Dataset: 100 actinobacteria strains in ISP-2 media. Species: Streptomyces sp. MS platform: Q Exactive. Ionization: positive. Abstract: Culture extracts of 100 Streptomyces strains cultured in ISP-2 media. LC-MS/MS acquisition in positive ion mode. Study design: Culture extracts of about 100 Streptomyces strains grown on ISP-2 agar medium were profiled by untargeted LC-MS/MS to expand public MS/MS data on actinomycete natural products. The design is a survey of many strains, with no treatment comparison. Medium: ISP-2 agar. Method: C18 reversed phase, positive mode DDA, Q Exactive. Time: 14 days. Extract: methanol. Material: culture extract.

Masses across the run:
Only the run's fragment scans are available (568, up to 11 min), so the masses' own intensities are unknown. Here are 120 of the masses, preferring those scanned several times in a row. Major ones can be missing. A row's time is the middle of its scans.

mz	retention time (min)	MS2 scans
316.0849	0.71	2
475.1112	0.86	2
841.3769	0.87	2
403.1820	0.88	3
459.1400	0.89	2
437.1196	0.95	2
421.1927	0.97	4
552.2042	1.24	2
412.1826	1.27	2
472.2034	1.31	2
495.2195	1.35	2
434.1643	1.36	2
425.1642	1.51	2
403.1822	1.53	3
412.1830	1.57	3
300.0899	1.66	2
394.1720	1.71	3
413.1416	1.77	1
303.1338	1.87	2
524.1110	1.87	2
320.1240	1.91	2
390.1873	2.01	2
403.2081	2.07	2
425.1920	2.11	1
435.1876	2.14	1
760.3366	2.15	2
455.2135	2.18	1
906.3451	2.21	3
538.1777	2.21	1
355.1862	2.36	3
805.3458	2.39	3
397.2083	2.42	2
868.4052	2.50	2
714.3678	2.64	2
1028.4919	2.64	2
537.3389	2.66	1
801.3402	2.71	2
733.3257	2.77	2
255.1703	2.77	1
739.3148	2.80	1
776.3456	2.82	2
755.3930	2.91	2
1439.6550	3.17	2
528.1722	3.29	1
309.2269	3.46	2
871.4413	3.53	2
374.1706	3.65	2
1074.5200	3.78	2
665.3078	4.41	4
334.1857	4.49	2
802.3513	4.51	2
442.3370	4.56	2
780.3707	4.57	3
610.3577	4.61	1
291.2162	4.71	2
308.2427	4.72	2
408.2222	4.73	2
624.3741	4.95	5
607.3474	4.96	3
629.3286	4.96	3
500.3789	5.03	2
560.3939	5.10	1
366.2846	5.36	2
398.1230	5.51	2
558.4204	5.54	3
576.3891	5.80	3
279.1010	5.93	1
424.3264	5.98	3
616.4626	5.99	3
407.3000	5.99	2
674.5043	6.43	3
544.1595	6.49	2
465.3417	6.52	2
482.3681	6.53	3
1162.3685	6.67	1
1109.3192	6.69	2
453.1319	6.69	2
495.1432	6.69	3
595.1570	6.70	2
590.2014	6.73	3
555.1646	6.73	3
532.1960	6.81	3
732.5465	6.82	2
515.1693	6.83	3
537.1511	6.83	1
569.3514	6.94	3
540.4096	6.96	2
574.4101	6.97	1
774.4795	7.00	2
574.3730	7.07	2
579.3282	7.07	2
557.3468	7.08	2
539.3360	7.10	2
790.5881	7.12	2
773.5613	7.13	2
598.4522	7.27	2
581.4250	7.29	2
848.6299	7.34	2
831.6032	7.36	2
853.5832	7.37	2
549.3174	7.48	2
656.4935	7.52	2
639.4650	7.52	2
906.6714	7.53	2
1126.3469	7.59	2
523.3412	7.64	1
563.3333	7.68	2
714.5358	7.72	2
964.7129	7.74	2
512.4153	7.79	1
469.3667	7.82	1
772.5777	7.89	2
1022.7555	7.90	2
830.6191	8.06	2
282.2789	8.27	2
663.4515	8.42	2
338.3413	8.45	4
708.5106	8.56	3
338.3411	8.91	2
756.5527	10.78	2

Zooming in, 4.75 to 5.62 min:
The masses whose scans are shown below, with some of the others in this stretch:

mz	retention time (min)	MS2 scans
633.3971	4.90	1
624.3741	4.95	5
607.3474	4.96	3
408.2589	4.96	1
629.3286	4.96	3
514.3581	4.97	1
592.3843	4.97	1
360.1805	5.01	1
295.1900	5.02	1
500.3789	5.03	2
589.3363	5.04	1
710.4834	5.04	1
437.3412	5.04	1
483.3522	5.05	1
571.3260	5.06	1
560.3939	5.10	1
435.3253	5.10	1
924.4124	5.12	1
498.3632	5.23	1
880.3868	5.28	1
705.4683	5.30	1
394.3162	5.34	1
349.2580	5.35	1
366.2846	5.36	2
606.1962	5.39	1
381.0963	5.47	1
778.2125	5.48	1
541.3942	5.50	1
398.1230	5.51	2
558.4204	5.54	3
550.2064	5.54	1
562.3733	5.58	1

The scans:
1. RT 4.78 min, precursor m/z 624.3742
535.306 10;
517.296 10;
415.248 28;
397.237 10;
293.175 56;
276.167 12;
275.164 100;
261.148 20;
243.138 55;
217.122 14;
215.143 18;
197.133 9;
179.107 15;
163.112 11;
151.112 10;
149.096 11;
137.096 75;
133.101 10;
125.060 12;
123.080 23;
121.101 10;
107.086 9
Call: Likely formula C33H50O10 ([M+NH4]+, ion C33H54NO10+). Confidence 0.86.
Peak formulas, by exact mass: 107.086: C8H11+; 121.101: C9H13+; 125.060: C7H9O2+; 133.101: C10H13+; 137.096: C9H13O+; 149.096: C10H13O+; 151.112: C10H15O+; 163.112: C11H15O+; 179.107: C11H15O2+; 197.133: C15H17+; 215.143: C15H19O+; 217.122: C14H17O2+; 243.138: C16H19O2+; 261.148: C16H21O3+; 275.164: C17H23O3+; 293.175: C17H25O4+; 415.248: C25H35O5+; 535.306: C33H43O6+

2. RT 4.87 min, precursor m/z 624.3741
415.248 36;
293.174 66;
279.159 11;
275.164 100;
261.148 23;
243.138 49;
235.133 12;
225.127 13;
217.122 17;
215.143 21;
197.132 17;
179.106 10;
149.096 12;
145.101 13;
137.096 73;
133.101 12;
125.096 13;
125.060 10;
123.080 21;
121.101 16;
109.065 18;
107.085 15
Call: Likely formula C33H50O10 ([M+NH4]+, ion C33H54NO10+). Confidence 0.86.
Peak formulas, by exact mass: 107.085: C8H11+; 109.065: C7H9O+; 121.101: C9H13+; 125.060: C7H9O2+; 125.096: C8H13O+; 133.101: C10H13+; 137.096: C9H13O+; 145.101: C11H13+; 149.096: C10H13O+; 179.106: C11H15O2+; 197.132: C15H17+; 215.143: C15H19O+; 217.122: C14H17O2+; 225.127: C16H17O+; 235.133: C14H19O3+; 243.138: C16H19O2+; 261.148: C16H21O3+; 275.164: C17H23O3+; 279.159: C16H23O4+; 293.174: C17H25O4+; 415.248: C25H35O5+

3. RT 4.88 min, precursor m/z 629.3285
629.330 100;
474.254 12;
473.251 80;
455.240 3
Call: Comes out with scan 1, and the two masses fit one molecule, C33H50O10, as [M+NH4]+ there and [M+Na]+ here. So this ion is probably C33H50NaO10+.

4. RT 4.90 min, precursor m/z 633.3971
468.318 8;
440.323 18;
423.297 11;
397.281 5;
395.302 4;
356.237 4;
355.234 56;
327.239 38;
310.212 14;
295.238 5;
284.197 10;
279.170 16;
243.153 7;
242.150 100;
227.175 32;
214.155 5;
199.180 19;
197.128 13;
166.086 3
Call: Likely formula C32H52N6O7 ([M+H]+, ion C32H53N6O7+). Confidence 0.98.
Peak formulas, by exact mass: 197.128: C10H17N2O2+; 199.180: C11H23N2O+; 214.155: C10H20N3O2+; 227.175: C12H23N2O2+; 242.150: C11H20N3O3+; 279.170: C15H23N2O3+; 284.197: C14H26N3O3+; 295.238: C17H31N2O2+; 310.212: C16H28N3O3+; 327.239: C16H31N4O3+; 355.234: C17H31N4O4+; 397.281: C20H37N4O4+; 423.297: C22H39N4O4+; 440.323: C22H42N5O4+; 468.318: C23H42N5O5+

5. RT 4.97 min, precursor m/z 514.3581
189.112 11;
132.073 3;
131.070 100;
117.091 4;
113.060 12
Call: Likely formula C24H48O10 ([M+NH4]+, ion C24H52NO10+). Confidence 0.96.
Peak formulas, by exact mass: 113.060: C6H9O2+; 117.091: C6H13O2+; 131.070: C6H11O3+; 189.112: C9H17O4+
Structure candidates for C24H48O10 [M+NH4]+, most likely first: CC(O)COC(C)COC(C)COC(C)COC(C)COC(C)COC(C)COC(C)C(=O)O (in silico) 0.13; CC(O)COC(C)COC(C)COC(C)COC(C)COC(C)COC(C)COCCC(=O)O 0.10; CC(O)COC(C)COC(C)COC(C)C(=O)OC(C)COC(C)COC(C)COC(C)CO 0.04; something else 0.73

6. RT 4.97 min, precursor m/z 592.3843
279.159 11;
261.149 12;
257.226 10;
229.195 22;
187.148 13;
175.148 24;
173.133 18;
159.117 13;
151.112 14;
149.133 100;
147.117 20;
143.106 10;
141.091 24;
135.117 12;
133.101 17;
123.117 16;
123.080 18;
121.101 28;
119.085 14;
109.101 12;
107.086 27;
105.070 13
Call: Composition C33H54NO8+; not identified further. Confidence 0.96.
Peak formulas, by exact mass: 105.070: C8H9+; 107.086: C8H11+; 109.101: C8H13+; 119.085: C9H11+; 121.101: C9H13+; 123.117: C9H15+; 133.101: C10H13+; 135.117: C10H15+; 141.091: C8H13O2+; 143.106: C8H15O2+; 147.117: C11H15+; 149.133: C11H17+; 151.112: C10H15O+; 159.117: C12H15+; 173.133: C13H17+; 175.148: C13H19+; 187.148: C14H19+; 229.195: C17H25+; 257.226: C19H29+; 261.149: C16H21O3+; 279.159: C16H23O4+
Structure candidates for C33H50O8 [M+NH4]+, most likely first: Milbemycin beta10, CCC1OC2(CCC1C)CC1CC(CC=C(C)CC(C)C=CC=C(CO)C3(O)C(C=C(C)C(OC)C3O)C(=O)O1)O2 0.06; CCCCC1(C(C=CC(C)=CC(=O)O)OC)CCC2(CCC(C)C(CC=C(C)C=CC(O)C(C)C=CC(=O)O)O2)O1 0.05; something else 0.89

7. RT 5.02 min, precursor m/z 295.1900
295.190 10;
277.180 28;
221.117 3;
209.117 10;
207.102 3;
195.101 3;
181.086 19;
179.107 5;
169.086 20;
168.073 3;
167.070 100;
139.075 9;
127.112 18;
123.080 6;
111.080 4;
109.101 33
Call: Composition C17H27O4+; not identified further. Confidence 0.99.
Peak formulas, by exact mass: 109.101: C8H13+; 127.112: C8H15O+; 139.075: C8H11O2+; 167.070: C9H11O3+; 169.086: C9H13O3+; 179.107: C11H15O2+; 181.086: C10H13O3+; 209.117: C12H17O3+ (C5H10O lost); 277.180: C17H25O3+ (H2O lost); 295.190: precursor

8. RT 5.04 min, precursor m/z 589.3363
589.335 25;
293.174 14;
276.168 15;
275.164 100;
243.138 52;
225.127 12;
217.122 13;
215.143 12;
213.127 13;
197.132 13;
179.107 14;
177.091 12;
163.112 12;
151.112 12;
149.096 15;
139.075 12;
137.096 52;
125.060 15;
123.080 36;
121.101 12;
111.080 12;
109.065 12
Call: Ion formula probably C33H49O9+. Confidence 0.80.
Peak formulas, by exact mass: 109.065: C7H9O+; 111.080: C7H11O+; 121.101: C9H13+; 125.060: C7H9O2+; 137.096: C9H13O+; 139.075: C8H11O2+; 149.096: C10H13O+; 151.112: C10H15O+; 163.112: C11H15O+; 177.091: C11H13O2+; 179.107: C11H15O2+; 197.132: C15H17+; 213.127: C15H17O+; 215.143: C15H19O+; 217.122: C14H17O2+; 225.127: C16H17O+; 243.138: C16H19O2+; 275.164: C17H23O3+; 293.174: C17H25O4+; 589.335: precursor

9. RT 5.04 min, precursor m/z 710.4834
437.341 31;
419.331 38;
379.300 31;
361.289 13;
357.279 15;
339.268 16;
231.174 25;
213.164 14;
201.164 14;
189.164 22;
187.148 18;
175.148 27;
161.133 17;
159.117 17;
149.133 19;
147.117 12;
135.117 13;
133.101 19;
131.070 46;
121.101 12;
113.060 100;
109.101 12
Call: By mass alone: 161.133 C12H17+, 159.117 C12H15+, 149.133 C11H17+, 147.117 C11H15+, 135.117 C10H15+, 133.101 C10H13+, 131.070 C6H11O3+, 121.101 C9H13+, 109.101 C8H13+.

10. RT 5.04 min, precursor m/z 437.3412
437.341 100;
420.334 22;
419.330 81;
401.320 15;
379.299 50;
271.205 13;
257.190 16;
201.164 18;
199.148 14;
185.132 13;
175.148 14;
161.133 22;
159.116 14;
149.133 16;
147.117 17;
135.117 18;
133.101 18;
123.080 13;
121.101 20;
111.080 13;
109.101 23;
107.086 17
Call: Composition C30H45O2+; not identified further. Confidence 0.99.
Peak formulas, by exact mass: 107.086: C8H11+; 109.101: C8H13+; 111.080: C7H11O+; 121.101: C9H13+; 133.101: C10H13+; 135.117: C10H15+; 147.117: C11H15+; 149.133: C11H17+; 159.116: C12H15+; 161.133: C12H17+; 175.148: C13H19+; 185.132: C14H17+; 199.148: C15H19+; 201.164: C15H21+; 257.190: C18H25O+; 271.205: C19H27O+; 379.299: C27H39O+ (C3H6O lost); 401.320: C30H41+ (2 H2O lost); 419.330: C30H43O+ (H2O lost); 437.341: precursor

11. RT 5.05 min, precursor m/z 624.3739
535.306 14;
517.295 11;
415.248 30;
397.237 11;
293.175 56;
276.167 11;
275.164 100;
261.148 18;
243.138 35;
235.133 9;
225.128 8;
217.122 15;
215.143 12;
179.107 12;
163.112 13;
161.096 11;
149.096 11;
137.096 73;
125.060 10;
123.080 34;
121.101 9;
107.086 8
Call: Likely formula C33H50O10 ([M+NH4]+, ion C33H54NO10+). Confidence 0.86.
Peak formulas, by exact mass: 107.086: C8H11+; 121.101: C9H13+; 125.060: C7H9O2+; 137.096: C9H13O+; 149.096: C10H13O+; 161.096: C11H13O+; 163.112: C11H15O+; 179.107: C11H15O2+; 215.143: C15H19O+; 217.122: C14H17O2+; 225.128: C16H17O+; 235.133: C14H19O3+; 243.138: C16H19O2+; 261.148: C16H21O3+; 275.164: C17H23O3+; 293.175: C17H25O4+; 415.248: C25H35O5+; 535.306: C33H43O6+

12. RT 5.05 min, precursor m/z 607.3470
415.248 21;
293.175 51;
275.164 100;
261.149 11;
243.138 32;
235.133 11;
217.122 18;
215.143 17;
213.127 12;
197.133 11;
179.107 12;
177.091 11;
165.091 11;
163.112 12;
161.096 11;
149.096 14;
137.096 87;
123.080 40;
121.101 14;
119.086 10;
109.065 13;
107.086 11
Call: This mass peaks at the same time as that of scan 1, and together they fit one molecule, C33H50O10, as [M+NH4]+ there and [M+H]+ here. So this ion is probably C33H51O10+.
Peak formulas, by exact mass: 107.086: C8H11+; 109.065: C7H9O+; 119.086: C9H11+; 121.101: C9H13+; 137.096: C9H13O+; 149.096: C10H13O+; 161.096: C11H13O+; 163.112: C11H15O+; 165.091: C10H13O2+; 177.091: C11H13O2+; 179.107: C11H15O2+; 197.133: C15H17+; 213.127: C15H17O+; 215.143: C15H19O+; 217.122: C14H17O2+; 235.133: C14H19O3+; 243.138: C16H19O2+; 261.149: C16H21O3+; 275.164: C17H23O3+; 293.175: C17H25O4+; 415.248: C25H35O5+

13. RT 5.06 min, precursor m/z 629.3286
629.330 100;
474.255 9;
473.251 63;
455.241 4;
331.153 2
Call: This mass peaks at the same time as that of scan 1, and together they fit one molecule, C33H50O10, as [M+NH4]+ there and [M+Na]+ here. So this ion is probably C33H50NaO10+.

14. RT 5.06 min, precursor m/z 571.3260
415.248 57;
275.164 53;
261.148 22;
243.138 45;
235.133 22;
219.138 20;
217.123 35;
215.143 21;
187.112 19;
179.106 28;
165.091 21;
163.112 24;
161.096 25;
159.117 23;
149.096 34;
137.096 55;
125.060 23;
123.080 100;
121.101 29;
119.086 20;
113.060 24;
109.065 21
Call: Ion formula probably C33H47O8+. Confidence 0.57.
Peak formulas, by exact mass: 109.065: C7H9O+; 113.060: C6H9O2+; 119.086: C9H11+; 121.101: C9H13+; 125.060: C7H9O2+; 137.096: C9H13O+; 149.096: C10H13O+; 159.117: C12H15+; 161.096: C11H13O+; 163.112: C11H15O+; 165.091: C10H13O2+; 179.106: C11H15O2+; 187.112: C13H15O+; 215.143: C15H19O+; 217.123: C14H17O2+; 219.138: C14H19O2+; 235.133: C14H19O3+; 243.138: C16H19O2+; 261.148: C16H21O3+; 275.164: C17H23O3+; 415.248: C25H35O5+

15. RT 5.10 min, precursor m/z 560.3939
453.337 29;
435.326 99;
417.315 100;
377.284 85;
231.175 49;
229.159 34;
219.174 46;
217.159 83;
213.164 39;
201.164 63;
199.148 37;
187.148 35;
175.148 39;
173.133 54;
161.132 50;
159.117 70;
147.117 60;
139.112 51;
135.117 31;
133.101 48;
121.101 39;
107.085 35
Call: Likely formula C33H50O6 ([M+NH4]+, ion C33H54NO6+). Confidence 0.86.
Peak formulas, by exact mass: 107.085: C8H11+; 121.101: C9H13+; 133.101: C10H13+; 135.117: C10H15+; 139.112: C9H15O+; 147.117: C11H15+; 159.117: C12H15+; 161.132: C12H17+; 173.133: C13H17+; 175.148: C13H19+; 187.148: C14H19+; 199.148: C15H19+; 201.164: C15H21+; 213.164: C16H21+; 217.159: C15H21O+; 219.174: C15H23O+; 229.159: C16H21O+; 231.175: C16H23O+; 417.315: C30H41O+; 435.326: C30H43O2+; 453.337: C30H45O3+

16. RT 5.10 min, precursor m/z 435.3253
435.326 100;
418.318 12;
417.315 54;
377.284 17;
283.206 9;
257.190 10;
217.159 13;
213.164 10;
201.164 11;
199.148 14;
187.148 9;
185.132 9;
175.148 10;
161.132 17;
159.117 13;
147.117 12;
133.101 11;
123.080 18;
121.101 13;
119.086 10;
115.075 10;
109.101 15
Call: Composition C30H43O2+; not identified further. Confidence 1.00.
Peak formulas, by exact mass: 109.101: C8H13+; 115.075: C6H11O2+; 119.086: C9H11+; 121.101: C9H13+; 133.101: C10H13+; 147.117: C11H15+; 159.117: C12H15+; 161.132: C12H17+; 175.148: C13H19+; 185.132: C14H17+; 187.148: C14H19+; 199.148: C15H19+; 201.164: C15H21+; 213.164: C16H21+; 217.159: C15H21O+; 257.190: C18H25O+; 283.206: C20H27O+; 377.284: C27H37O+ (C3H6O lost); 417.315: C30H41O+ (H2O lost); 435.326: precursor

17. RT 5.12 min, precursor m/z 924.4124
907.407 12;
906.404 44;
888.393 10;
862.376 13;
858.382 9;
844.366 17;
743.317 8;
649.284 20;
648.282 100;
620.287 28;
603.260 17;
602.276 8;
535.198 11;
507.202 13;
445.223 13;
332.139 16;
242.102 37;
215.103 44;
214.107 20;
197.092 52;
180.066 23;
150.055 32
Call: Precursor loses H2O to 906.404, 2 H2O to 888.393.

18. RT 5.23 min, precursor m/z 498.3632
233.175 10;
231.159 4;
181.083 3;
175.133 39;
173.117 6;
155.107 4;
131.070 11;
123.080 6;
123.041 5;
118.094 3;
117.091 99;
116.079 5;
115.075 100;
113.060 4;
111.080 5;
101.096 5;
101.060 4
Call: Likely formula C24H48O9 ([M+NH4]+, ion C24H52NO9+). Confidence 0.89.
Peak formulas, by exact mass: 101.096: C6H13O+; 111.080: C7H11O+; 113.060: C6H9O2+; 115.075: C6H11O2+; 117.091: C6H13O2+; 131.070: C6H11O3+; 173.117: C9H17O3+; 175.133: C9H19O3+; 231.159: C12H23O4+; 233.175: C12H25O4+

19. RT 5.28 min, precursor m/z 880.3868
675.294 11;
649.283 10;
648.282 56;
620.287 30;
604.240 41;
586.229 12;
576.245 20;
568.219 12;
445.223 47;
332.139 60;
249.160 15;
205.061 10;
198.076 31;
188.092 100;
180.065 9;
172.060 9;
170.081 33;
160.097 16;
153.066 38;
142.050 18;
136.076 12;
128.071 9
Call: By mass alone: 160.097 C7H14NO3+, 142.050 C6H8NO3+, 128.071 C6H10NO2+.

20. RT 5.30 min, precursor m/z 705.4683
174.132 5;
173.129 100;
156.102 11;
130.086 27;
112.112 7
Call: Tentative formulas, best first: C39H65N2O9+ 0.30. By mass alone: 156.102 C8H14NO2+, 112.112 C7H14N+.

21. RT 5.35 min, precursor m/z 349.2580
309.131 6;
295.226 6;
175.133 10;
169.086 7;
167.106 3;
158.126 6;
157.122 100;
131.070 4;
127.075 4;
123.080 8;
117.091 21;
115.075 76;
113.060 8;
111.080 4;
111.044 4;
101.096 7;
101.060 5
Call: Composition C18H37O6+; not identified further. Confidence 0.99.
Peak formulas, by exact mass: 101.060: C5H9O2+; 101.096: C6H13O+; 113.060: C6H9O2+; 115.075: C6H11O2+; 117.091: C6H13O2+; 127.075: C7H11O2+; 131.070: C6H11O3+; 157.122: C9H17O2+; 169.086: C9H13O3+; 175.133: C9H19O3+; 295.226: C18H31O3+ (3 H2O lost)

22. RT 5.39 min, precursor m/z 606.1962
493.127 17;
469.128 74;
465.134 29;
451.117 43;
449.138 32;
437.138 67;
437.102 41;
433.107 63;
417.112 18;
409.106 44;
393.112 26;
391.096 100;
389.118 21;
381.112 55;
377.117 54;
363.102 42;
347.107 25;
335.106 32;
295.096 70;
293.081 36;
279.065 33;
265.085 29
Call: Ion formula probably C32H32NO11+. Confidence 0.66.
Peak formulas, by exact mass: 265.085: C17H13O3+; 279.065: C17H11O4+; 293.081: C18H13O4+; 295.096: C18H15O4+; 335.106: C24H15O2+; 347.107: C25H15O2+; 363.102: C25H15O3+; 377.117: C26H17O3+; 381.112: C25H17O4+; 393.112: C26H17O4+; 409.106: C26H17O5+; 437.138: C28H21O5+; 449.138: C29H21O5+; 465.134: C29H21O6+; 469.128: C28H21O7+; 493.127: C30H21O7+

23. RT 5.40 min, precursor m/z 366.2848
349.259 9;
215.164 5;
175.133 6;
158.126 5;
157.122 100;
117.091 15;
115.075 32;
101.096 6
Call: Likely formula C18H36O6 ([M+NH4]+, ion C18H40NO6+). Confidence 0.99.
Peak formulas, by exact mass: 101.096: C6H13O+; 115.075: C6H11O2+; 117.091: C6H13O2+; 157.122: C9H17O2+; 175.133: C9H19O3+; 349.259: C18H37O6+ (NH3 lost)
Structure candidates for C18H36O6 [M+NH4]+, most likely first: 1,5,9,13,17,21-hexaoxacyclotetracosane, C1COCCCOCCCOCCCOCCCOCCCOC1 0.08; CC1COC(C)COC(C)COC(C)COC(C)COC(C)CO1 0.08; something else 0.84

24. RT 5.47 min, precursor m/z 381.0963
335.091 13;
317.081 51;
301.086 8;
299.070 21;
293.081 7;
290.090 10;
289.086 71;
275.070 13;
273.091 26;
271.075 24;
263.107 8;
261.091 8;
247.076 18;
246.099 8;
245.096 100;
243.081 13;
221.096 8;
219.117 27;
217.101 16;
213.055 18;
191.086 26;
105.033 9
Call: Likely formula C21H16O7 ([M+H]+, ion C21H17O7+). Confidence 0.91.
Peak formulas, by exact mass: 105.033: C7H5O+; 191.086: C15H11+; 213.055: C13H9O3+; 217.101: C17H13+; 219.117: C17H15+; 221.096: C16H13O+; 243.081: C18H11O+; 245.096: C18H13O+; 247.076: C17H11O2+; 261.091: C18H13O2+; 263.107: C18H15O2+; 271.075: C19H11O2+; 273.091: C19H13O2+; 275.070: C18H11O3+; 289.086: C19H13O3+ (C2H4O4 lost); 293.081: C18H13O4+ (C3H4O3 lost); 299.070: C20H11O3+; 301.086: C20H13O3+ (CH4O4 lost); 317.081: C20H13O4+ (CH2O2 + H2O lost); 335.091: C20H15O5+ (CH2O2 lost)

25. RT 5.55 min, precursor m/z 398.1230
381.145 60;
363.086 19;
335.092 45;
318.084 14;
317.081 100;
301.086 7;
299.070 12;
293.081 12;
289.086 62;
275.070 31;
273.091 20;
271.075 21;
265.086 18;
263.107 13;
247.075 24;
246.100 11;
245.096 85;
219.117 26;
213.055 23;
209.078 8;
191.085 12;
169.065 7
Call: Comes out with scan 24, and the two masses fit one molecule, C21H16O7, as [M+H]+ there and [M+NH4]+ here. That would make the ion C21H20NO7+.
Peak formulas, by exact mass: 169.065: C12H9O+; 191.085: C15H11+; 213.055: C13H9O3+; 219.117: C17H15+; 245.096: C18H13O+; 247.075: C17H11O2+; 263.107: C18H15O2+; 265.086: C17H13O3+; 271.075: C19H11O2+; 273.091: C19H13O2+; 275.070: C18H11O3+; 289.086: C19H13O3+; 293.081: C18H13O4+; 299.070: C20H11O3+; 301.086: C20H13O3+; 317.081: C20H13O4+; 335.092: C20H15O5+ (CH5NO2 lost); 363.086: C21H15O6+ (H2O + NH3 lost)

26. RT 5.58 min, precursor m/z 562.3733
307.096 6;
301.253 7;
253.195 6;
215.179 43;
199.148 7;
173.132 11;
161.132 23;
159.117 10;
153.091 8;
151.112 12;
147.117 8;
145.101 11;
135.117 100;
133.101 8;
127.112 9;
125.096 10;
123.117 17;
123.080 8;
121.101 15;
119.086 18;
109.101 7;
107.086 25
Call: Tentative formulas, best first: C32H52NO7+ 0.82. If C32H52NO7+: fragment formulas: 307.096 C19H15O4+, 301.253 C21H33O+, 253.195 C19H25+, 215.179 C16H23+, 199.148 C15H19+, 173.132 C13H17+, 161.132 C12H17+, 159.117 C12H15+, 153.091 C9H13O2+, 151.112 C10H15O+, 147.117 C11H15+, 145.101 C11H13+, 135.117 C10H15+, 133.101 C10H13+, 127.112 C8H15O+, 125.096 C8H13O+, 123.117 C9H15+, 121.101 C9H13+, 119.086 C9H11+, 109.101 C8H13+, 107.086 C8H11+.

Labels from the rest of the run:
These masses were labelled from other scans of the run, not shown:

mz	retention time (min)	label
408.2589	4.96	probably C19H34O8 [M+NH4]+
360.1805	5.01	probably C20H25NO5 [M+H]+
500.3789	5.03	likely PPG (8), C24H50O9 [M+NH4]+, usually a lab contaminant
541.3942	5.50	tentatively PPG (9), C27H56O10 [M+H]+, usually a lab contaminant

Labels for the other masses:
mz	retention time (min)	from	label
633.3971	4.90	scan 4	probably C32H52N6O7 [M+H]+
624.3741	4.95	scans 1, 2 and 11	probably C33H50O10 [M+NH4]+
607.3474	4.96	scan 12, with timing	probably [M+H]+ of the molecule that gives 624.3741 (C33H50O10)
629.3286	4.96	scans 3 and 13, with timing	probably [M+Na]+ of the molecule that gives 624.3741 (C33H50O10)
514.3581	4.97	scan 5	probably C24H48O10 [M+NH4]+
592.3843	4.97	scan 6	C33H54NO8+
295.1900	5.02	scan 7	C17H27O4+
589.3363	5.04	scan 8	tentatively C33H49O9+
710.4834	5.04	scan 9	unknown
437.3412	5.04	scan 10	C30H45O2+
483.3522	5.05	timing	probably [M+H]+ of the molecule that gives 500.3789 (likely PPG (8)), usually a lab contaminant
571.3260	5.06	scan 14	tentatively C33H47O8+
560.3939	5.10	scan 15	probably C33H50O6 [M+NH4]+
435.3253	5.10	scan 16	C30H43O2+
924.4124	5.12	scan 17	unknown
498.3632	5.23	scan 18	probably C24H48O9 [M+NH4]+
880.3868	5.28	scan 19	unknown
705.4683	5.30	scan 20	unknown
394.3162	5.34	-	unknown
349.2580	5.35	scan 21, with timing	probably [M+H]+ of the molecule that gives 366.2846 (C18H36O6)
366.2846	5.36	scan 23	probably C18H36O6 [M+NH4]+
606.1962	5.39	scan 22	tentatively C32H32NO11+
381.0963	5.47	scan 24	probably C21H16O7 [M+H]+
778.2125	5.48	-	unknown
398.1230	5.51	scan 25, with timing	probably [M+NH4]+ of the molecule that gives 381.0963 (C21H16O7)
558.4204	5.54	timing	probably [M+NH4]+ of the molecule that gives 541.3942 (tentatively PPG (9)), usually a lab contaminant
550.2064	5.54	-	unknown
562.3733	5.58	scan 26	unknown

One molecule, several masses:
- At 4.95 min, 3 masses probably come from one molecule, C33H50O10: 624.3741 [M+NH4]+, 607.3474 [M+H]+ and 629.3286 [M+Na]+.
- At 5.03 min, 2 masses probably come from one molecule, likely PPG (8) (C24H50O9), usually a lab contaminant: 500.3789 [M+NH4]+ and 483.3522 [M+H]+.
- At 5.36 min, 2 masses probably come from one molecule, C18H36O6: 366.2846 [M+NH4]+ and 349.2580 [M+H]+.
- At 5.47 min, 2 masses probably come from one molecule, C21H16O7: 381.0963 [M+H]+ and 398.1230 [M+NH4]+.
- At 5.50 min, 2 masses probably come from one molecule, tentatively PPG (9) (C27H56O10), usually a lab contaminant: 541.3942 [M+H]+ and 558.4204 [M+NH4]+.